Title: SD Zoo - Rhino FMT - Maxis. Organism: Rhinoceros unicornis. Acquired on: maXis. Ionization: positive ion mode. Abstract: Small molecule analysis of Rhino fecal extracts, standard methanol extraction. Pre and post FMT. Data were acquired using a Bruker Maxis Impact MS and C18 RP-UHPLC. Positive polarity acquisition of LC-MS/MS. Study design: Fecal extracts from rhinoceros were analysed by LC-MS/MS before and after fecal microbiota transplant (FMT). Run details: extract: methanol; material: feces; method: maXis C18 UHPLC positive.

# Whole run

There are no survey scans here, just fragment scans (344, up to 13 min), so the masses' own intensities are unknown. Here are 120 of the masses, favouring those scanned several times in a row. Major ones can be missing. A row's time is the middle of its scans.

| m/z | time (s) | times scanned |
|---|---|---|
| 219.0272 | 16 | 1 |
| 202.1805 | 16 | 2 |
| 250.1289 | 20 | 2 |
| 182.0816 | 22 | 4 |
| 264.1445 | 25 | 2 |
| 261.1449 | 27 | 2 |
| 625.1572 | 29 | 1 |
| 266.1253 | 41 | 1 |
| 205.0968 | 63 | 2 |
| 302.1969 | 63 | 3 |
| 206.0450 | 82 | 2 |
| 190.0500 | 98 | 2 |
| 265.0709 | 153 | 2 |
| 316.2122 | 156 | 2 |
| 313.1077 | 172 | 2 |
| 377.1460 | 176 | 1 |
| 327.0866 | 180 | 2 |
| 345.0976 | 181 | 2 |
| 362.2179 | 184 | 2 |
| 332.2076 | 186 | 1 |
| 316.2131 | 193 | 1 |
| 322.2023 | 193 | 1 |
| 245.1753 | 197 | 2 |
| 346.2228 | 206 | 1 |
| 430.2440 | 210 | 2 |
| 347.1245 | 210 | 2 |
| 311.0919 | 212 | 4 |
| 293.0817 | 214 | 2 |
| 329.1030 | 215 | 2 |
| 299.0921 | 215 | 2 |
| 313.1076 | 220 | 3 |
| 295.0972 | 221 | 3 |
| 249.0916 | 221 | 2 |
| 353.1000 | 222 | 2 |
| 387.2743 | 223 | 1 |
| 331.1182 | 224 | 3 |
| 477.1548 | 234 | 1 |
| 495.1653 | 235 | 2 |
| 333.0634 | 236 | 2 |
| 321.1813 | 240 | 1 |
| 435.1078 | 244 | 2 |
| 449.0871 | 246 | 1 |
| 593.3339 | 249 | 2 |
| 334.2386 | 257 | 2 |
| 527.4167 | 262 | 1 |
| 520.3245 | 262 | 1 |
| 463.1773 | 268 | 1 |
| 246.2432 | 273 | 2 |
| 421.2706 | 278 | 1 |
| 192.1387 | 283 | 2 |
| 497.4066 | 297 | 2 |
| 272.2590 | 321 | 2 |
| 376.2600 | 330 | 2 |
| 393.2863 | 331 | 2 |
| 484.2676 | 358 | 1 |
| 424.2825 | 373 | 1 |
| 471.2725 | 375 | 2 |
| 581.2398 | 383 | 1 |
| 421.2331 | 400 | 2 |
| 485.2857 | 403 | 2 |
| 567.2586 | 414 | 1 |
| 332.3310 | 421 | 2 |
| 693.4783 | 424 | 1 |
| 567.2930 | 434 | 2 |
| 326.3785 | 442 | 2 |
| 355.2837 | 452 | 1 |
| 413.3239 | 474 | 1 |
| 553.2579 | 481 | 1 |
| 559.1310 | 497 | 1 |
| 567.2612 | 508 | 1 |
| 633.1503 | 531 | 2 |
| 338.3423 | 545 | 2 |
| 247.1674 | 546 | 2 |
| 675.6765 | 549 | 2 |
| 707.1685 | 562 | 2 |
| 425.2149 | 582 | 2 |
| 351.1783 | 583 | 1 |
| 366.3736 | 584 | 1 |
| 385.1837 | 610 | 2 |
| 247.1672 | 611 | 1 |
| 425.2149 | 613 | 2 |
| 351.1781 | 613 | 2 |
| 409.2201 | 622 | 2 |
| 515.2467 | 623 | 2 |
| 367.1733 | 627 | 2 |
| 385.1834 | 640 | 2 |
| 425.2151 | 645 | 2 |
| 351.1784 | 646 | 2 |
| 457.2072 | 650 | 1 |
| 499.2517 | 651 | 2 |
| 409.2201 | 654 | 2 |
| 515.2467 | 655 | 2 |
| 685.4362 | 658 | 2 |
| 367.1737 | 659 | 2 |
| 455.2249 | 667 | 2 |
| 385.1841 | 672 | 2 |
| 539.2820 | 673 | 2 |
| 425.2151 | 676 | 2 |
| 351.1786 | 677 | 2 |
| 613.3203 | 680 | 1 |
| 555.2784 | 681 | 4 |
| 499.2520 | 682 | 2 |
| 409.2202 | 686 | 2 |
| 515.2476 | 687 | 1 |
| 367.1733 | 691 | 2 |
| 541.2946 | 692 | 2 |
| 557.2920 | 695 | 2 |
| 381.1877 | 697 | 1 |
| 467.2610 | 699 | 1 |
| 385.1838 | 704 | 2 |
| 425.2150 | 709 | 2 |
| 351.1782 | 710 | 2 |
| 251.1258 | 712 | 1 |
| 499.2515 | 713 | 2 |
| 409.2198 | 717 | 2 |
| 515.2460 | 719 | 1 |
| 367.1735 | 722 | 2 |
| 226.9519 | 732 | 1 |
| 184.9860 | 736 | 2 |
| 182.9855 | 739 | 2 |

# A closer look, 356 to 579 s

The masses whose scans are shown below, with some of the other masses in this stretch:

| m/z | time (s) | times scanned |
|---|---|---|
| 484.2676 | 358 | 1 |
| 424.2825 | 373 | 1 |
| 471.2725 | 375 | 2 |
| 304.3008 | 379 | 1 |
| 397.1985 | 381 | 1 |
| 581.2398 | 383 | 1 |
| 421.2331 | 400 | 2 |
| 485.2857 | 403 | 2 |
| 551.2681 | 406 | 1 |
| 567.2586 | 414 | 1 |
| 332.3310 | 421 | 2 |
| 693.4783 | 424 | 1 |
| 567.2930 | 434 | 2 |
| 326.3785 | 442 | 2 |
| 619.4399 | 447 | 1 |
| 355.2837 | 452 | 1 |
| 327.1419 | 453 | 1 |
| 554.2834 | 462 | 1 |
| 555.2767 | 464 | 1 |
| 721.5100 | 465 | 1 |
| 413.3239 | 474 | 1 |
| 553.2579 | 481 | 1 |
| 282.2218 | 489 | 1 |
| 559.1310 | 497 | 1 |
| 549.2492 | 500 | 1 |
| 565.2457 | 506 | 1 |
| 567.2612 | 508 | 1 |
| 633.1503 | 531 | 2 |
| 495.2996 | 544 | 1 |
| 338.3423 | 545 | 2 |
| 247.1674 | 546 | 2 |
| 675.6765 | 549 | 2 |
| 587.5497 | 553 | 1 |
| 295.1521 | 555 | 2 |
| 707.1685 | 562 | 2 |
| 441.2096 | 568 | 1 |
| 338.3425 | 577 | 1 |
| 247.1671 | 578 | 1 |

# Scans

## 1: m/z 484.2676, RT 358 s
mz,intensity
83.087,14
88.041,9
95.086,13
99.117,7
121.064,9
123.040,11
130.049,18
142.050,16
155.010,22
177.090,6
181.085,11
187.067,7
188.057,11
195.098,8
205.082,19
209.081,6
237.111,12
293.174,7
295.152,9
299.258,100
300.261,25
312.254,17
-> Tentatively the lipid LPS 15:0 (C21H42NO9P, [M+H]+). This scan alone may not settle the call.
Peaks:
- 95.086 C7H11+
- 99.117 C7H15+
- 130.049 C5H8NO3+
- 142.050 C6H8NO3+
- 155.010 C3H8O5P+
- 209.081 C11H13O4+
- 299.258 C18H35O3+ loss of C3H8NO6P
- 312.254 C18H34NO3+ loss of C3H9O6P

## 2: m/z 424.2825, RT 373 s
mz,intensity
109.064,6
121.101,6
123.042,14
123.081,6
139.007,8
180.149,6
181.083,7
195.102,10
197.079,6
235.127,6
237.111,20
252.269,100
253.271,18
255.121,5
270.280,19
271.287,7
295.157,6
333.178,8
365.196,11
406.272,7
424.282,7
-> Ion C20H43NO6P+, likely [M+H]+ of C20H42NO6P; structure open. Likely class: Glycerophospholipids. This scan alone may not settle the call.
Peaks:
- 109.064 C7H9O+
- 121.101 C9H13+
- 123.081 C8H11O+
- 195.102 C11H15O3+
- 252.269 C17H34N+ loss of C3H9O6P
- 270.280 C17H36NO+ loss of C3H7O5P
- 406.272 C20H41NO5P+ loss of H2O
- 424.282 C20H43NO6P+ (precursor)

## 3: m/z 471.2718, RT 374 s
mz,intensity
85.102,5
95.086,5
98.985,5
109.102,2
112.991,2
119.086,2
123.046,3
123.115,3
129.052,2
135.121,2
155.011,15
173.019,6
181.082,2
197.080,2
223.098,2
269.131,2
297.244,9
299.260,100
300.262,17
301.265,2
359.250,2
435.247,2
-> Lipid LPG 15:0 (C21H43O9P, [M+H]+); chains and positions are not fixed.
Peaks:
- 85.102 C6H13+
- 95.086 C7H11+
- 98.985 H4O4P+
- 155.011 C3H8O5P+
- 297.244 C18H33O3+
- 299.260 C18H35O3+ loss of C3H9O6P

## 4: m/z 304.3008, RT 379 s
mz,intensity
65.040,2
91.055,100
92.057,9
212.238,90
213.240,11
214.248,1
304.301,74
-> The ion is C21H38N+. Likely class: Benzene and substituted derivatives.
Peaks:
- 91.055 C7H7+
- 212.238 C14H30N+ loss of C7H8
- 304.301 C21H38N+ (precursor)

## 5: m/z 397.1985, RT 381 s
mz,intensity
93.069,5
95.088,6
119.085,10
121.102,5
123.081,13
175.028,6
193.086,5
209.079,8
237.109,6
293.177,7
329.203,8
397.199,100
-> Ion formula probably C22H30NaO5+.
Peaks:
- 93.069 C7H9+
- 119.085 C9H11+
- 121.102 C9H13+
- 123.081 C8H11O+
- 193.086 C11H13O3+
- 209.079 C9H14NaO4+ loss of C13H16O
- 293.177 C17H25O4+ loss of C5H5NaO
- 397.199 C22H30NaO5+ (precursor)
Possible structures for C22H30O5 [M+Na]+ (probability):
- Guanacastepene A, CC(=O)OC1C(=O)C2=CC3=C(C=O)C(O)CCC3(C)CCC2(C)C1C(C)C (0.20)
- Penicildione B, CC1CC2C3CCC4=CC(=O)CCC4(C)C34OC4CC2(C)C1(O)C(=O)CO (0.04)
- something else (0.76)

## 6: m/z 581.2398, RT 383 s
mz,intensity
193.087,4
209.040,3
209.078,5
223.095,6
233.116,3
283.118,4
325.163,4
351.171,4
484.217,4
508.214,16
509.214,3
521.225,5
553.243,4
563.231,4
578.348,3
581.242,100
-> Ion formula probably C33H33N4O6+. Likely class: Tetrapyrroles and derivatives.
Peaks:
- 193.087 C11H13O3+
- 209.078 C6H13N2O6+
- 223.095 C10H13N3O3+•
- 233.116 C12H15N3O2+•
- 283.118 C14H19O6+
- 325.163 C15H23N3O5+•
- 351.171 C21H23N2O3+
- 508.214 C32H30NO5+ loss of CH3N3O
- 563.231 C33H31N4O5+ loss of H2O
- 581.242 C33H33N4O6+ (precursor)
Possible structures for C33H32N4O6 [M+H]+ (probability):
- CCC1=C(C)c2cc3nc(cc4[nH]c(c5c6[nH]c(cc1n2)c(C)c6C(=O)OC5=O)C(CCC(=O)O)C4C)C(C)=C3C(C)=O (0.14)
- CCC1=C(C)c2cc3nc(cc4[nH]c(c5c6[nH]c(cc1n2)c(C)c6OC(=O)C5=O)C(CCC(=O)O)C4C)C(C)=C3C1CO1 (in silico) (0.09)
- C=CC1=C(C)c2nc1cc1nc(cc3[nH]c(cc4[nH]c(c(C)c4CCC(=O)O)c2C(=O)O)c(C(=O)O)c3C)C(CC)=C1C (0.04)
- something else (0.73)

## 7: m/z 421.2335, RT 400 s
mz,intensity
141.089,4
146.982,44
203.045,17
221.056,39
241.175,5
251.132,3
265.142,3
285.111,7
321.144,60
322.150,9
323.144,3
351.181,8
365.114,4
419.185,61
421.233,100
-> Ion C18H39NaO7P+, likely [M+Na]+ of C18H39O7P; structure open. Likely class: Organic phosphoric acids and derivatives.
Peaks:
- 141.089 C6H14NaO2+
- 146.982 C2H5NaO4P+
- 203.045 C6H13NaO4P+
- 221.056 C6H15NaO5P+
- 285.111 C10H22O7P+ loss of C8H17Na
- 321.144 C12H27NaO6P+ loss of C6H12O
- 421.233 C18H39NaO7P+ (precursor)
Possible structures for C18H39O7P [M+Na]+ (probability):
- Tri(butoxyethyl)phosphate, CCCCOCCOP(=O)(OCCOCCCC)OCCOCCCC (0.16)
- something else (0.84)

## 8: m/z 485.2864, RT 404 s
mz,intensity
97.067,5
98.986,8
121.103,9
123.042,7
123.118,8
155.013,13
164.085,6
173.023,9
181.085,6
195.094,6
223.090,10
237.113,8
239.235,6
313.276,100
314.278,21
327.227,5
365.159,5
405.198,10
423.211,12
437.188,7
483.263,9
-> Tentatively the lipid LPG 16:0 (C22H45O9P, [M+H]+). This scan alone may not settle the call.
Peaks:
- 123.118 C9H15+
- 313.276 C19H37O3+ loss of C3H9O6P

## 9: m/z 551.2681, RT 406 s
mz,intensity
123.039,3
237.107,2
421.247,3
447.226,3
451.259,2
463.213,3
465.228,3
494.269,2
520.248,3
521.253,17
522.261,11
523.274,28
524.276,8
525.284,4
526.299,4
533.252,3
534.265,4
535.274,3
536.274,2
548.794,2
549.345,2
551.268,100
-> Losses from the precursor: CO to 523.274.

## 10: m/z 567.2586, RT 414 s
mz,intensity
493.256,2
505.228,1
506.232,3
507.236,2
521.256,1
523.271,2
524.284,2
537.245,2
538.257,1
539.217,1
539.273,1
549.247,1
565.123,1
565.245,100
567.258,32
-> Formula candidates: C31H36N4NaO5+ 0.15.

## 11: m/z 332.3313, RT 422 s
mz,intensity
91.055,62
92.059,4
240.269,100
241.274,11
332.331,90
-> Benzyl-dimethyl-tetradecylammonium, CCCCCCCCCCCCCC[N+](C)(C)Cc1ccccc1 or a close isomer (C23H42N, [M]+). Likely class: Benzene and substituted derivatives.
Peaks:
- 91.055 C7H7+
- 240.269 C16H34N+ loss of C7H8
- 332.331 C23H42N+ (precursor)

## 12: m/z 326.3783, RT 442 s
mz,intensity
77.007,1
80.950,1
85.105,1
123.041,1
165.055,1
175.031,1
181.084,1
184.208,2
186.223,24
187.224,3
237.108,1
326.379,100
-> [M]+ of C22H48N; a weak lead is Didecyl-dimethylammonium, CCCCCCCCCC[N+](C)(C)CCCCCCCCCC or something close to it. This scan alone may not settle the call.
Peaks:
- 186.223 C12H28N+ loss of C10H20
- 326.379 C22H48N+ (precursor)

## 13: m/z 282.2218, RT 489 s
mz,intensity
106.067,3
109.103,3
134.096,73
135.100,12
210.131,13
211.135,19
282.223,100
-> Ion C20H28N+, likely [M+H]+ of C20H27N; structure open. Likely class: Benzene and substituted derivatives. This scan alone may not settle the call.
Peaks:
- 134.096 C9H12N+ loss of C11H16
- 282.223 C20H28N+ (precursor)
Possible structures for C20H27N [M+H]+ (probability):
- N-phenyl-4-(2,4,4-trimethylpentan-2-yl)aniline, CC(C)(C)CC(C)(C)c1ccc(Nc2ccccc2)cc1 (0.29)
- DBDPA, CC(C)(C)c1ccc(Nc2ccc(C(C)(C)C)cc2)cc1 (0.03)
- something else (0.68)

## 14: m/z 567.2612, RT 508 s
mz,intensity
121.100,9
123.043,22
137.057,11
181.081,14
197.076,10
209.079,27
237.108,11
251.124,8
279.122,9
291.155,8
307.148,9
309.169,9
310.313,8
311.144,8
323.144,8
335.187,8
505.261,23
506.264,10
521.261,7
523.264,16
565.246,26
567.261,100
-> Unassigned.

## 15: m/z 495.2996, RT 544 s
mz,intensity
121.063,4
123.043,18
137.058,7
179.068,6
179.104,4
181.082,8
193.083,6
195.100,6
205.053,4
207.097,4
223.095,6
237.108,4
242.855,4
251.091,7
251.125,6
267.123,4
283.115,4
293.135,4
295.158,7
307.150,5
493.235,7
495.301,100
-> Ion formula probably C29H45NaO3P+. Another ion of the same compound would help confirm this.

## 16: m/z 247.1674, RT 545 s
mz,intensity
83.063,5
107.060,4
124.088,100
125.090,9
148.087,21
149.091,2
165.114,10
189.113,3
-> Ion formula probably C12H19N6+.
Peaks:
- 124.088 C6H10N3+ loss of C6H9N3
- 148.087 C8H10N3+ loss of C4H9N3
- 165.114 C8H13N4+ loss of C4H6N2

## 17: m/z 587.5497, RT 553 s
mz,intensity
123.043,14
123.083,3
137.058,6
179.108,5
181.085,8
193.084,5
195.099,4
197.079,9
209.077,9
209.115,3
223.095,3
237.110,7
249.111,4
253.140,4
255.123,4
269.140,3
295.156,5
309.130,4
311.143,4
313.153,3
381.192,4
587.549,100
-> Ion formula probably C36H72N2NaO2+. Another ion of the same compound would help confirm this.

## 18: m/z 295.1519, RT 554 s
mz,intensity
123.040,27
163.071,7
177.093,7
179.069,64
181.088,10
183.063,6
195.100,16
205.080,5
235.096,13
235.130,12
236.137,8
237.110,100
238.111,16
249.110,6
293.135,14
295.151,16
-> Ion formula probably C14H24NaO5+.
Peaks:
- 179.069 C8H12NaO3+ loss of C6H12O2
- 183.063 C7H12NaO4+ loss of C7H12O
- 195.100 C9H16NaO3+ loss of C5H8O2
- 235.096 C11H16NaO4+ loss of C3H8O
- 235.130 C12H20NaO3+ loss of C2H4O2
- 249.110 C12H18NaO4+ loss of C2H6O
- 295.151 C14H24NaO5+ (precursor)
Possible structures for C14H24O5 [M+Na]+ (probability):
- 1,2-bis[(4S)-2,2-dimethyl-1,3-dioxolan-4-yl]but-3-en-2-ol, C=CC(O)(CC1COC(C)(C)O1)C1COC(C)(C)O1 (0.16)
- something else (0.84)

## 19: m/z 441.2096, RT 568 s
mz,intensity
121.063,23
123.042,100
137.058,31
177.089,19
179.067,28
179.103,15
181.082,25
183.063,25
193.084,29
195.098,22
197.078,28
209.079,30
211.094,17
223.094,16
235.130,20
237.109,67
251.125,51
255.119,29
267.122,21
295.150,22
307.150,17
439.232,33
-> Ion C20H34NaO9+, likely [M+Na]+ of C20H34O9; structure open. This scan alone may not settle the call.
Peaks:
- 121.063 C6H10NaO+
- 137.058 C6H10NaO2+
- 177.089 C9H14NaO2+
- 179.067 C8H12NaO3+
- 183.063 C7H12NaO4+
- 193.084 C9H14NaO3+
- 197.078 C8H14NaO4+
- 209.079 C9H14NaO4+
- 211.094 C9H16NaO4+
- 235.130 C12H20NaO3+
- 251.125 C12H20NaO4+ loss of C8H14O5
- 267.122 C12H20NaO5+ loss of C8H14O4

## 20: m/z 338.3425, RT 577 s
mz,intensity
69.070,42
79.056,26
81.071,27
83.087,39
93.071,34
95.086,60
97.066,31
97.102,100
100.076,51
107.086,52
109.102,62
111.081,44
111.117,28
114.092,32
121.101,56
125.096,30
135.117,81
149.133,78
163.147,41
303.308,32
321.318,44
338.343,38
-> Ion C22H44NO+, likely [M+H]+ of C22H43NO; structure open. Likely class: Fatty Acyls.
Peaks:
- 69.070 C5H9+
- 81.071 C6H9+
- 93.071 C7H9+
- 95.086 C7H11+
- 97.066 C6H9O+
- 97.102 C7H13+
- 100.076 C5H10NO+
- 107.086 C8H11+
- 109.102 C8H13+
- 111.081 C7H11O+
- 111.117 C8H15+
- 114.092 C6H12NO+
- 121.101 C9H13+
- 125.096 C8H13O+
- 135.117 C10H15+
- 149.133 C11H17+
- 321.318 C22H41O+ loss of NH3
- 338.343 C22H44NO+ (precursor)

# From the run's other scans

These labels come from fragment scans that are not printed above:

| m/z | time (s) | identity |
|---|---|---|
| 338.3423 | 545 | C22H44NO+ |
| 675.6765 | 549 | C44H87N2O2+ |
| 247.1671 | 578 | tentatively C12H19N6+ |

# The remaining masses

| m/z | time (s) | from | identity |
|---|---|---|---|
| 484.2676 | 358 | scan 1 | tentatively LPS 15:0, C21H42NO9P [M+H]+ |
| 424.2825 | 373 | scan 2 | probably C20H42NO6P [M+H]+ |
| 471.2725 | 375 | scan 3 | LPG 15:0, C21H43O9P [M+H]+ |
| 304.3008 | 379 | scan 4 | C21H38N+ |
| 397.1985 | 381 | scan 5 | tentatively C22H30NaO5+ |
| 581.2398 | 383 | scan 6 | tentatively C33H33N4O6+ |
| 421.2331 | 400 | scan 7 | probably C18H39O7P [M+Na]+ |
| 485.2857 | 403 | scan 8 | tentatively LPG 16:0, C22H45O9P [M+H]+ |
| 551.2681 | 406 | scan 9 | unassigned |
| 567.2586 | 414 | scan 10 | unassigned |
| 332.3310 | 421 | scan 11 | Benzyl-dimethyl-tetradecylammonium or an isomer, C23H42N [M]+, usually a lab contaminant |
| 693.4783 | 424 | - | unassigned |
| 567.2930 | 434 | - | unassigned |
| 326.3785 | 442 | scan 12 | tentatively Didecyl-dimethylammonium or an isomer, C22H48N [M]+, usually a lab contaminant |
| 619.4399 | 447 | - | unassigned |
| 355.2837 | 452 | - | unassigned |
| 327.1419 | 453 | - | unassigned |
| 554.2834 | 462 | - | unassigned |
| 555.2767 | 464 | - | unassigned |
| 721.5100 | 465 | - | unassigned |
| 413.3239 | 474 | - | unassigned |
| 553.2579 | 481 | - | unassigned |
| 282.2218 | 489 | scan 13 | probably C20H27N [M+H]+ |
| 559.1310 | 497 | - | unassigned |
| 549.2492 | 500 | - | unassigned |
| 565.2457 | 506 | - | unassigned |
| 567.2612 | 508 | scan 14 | unassigned |
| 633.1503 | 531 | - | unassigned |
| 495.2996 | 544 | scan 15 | tentatively C29H45NaO3P+ |
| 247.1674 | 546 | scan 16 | tentatively C12H19N6+ |
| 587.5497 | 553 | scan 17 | tentatively C36H72N2NaO2+ |
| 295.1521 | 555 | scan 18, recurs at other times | tentatively C14H24NaO5+ (perhaps background, or a peak's tail) |
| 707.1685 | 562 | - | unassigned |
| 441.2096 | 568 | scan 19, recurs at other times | probably C20H34O9 [M+Na]+ (perhaps background, or a peak's tail) |
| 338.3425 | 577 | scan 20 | probably C22H43NO [M+H]+ |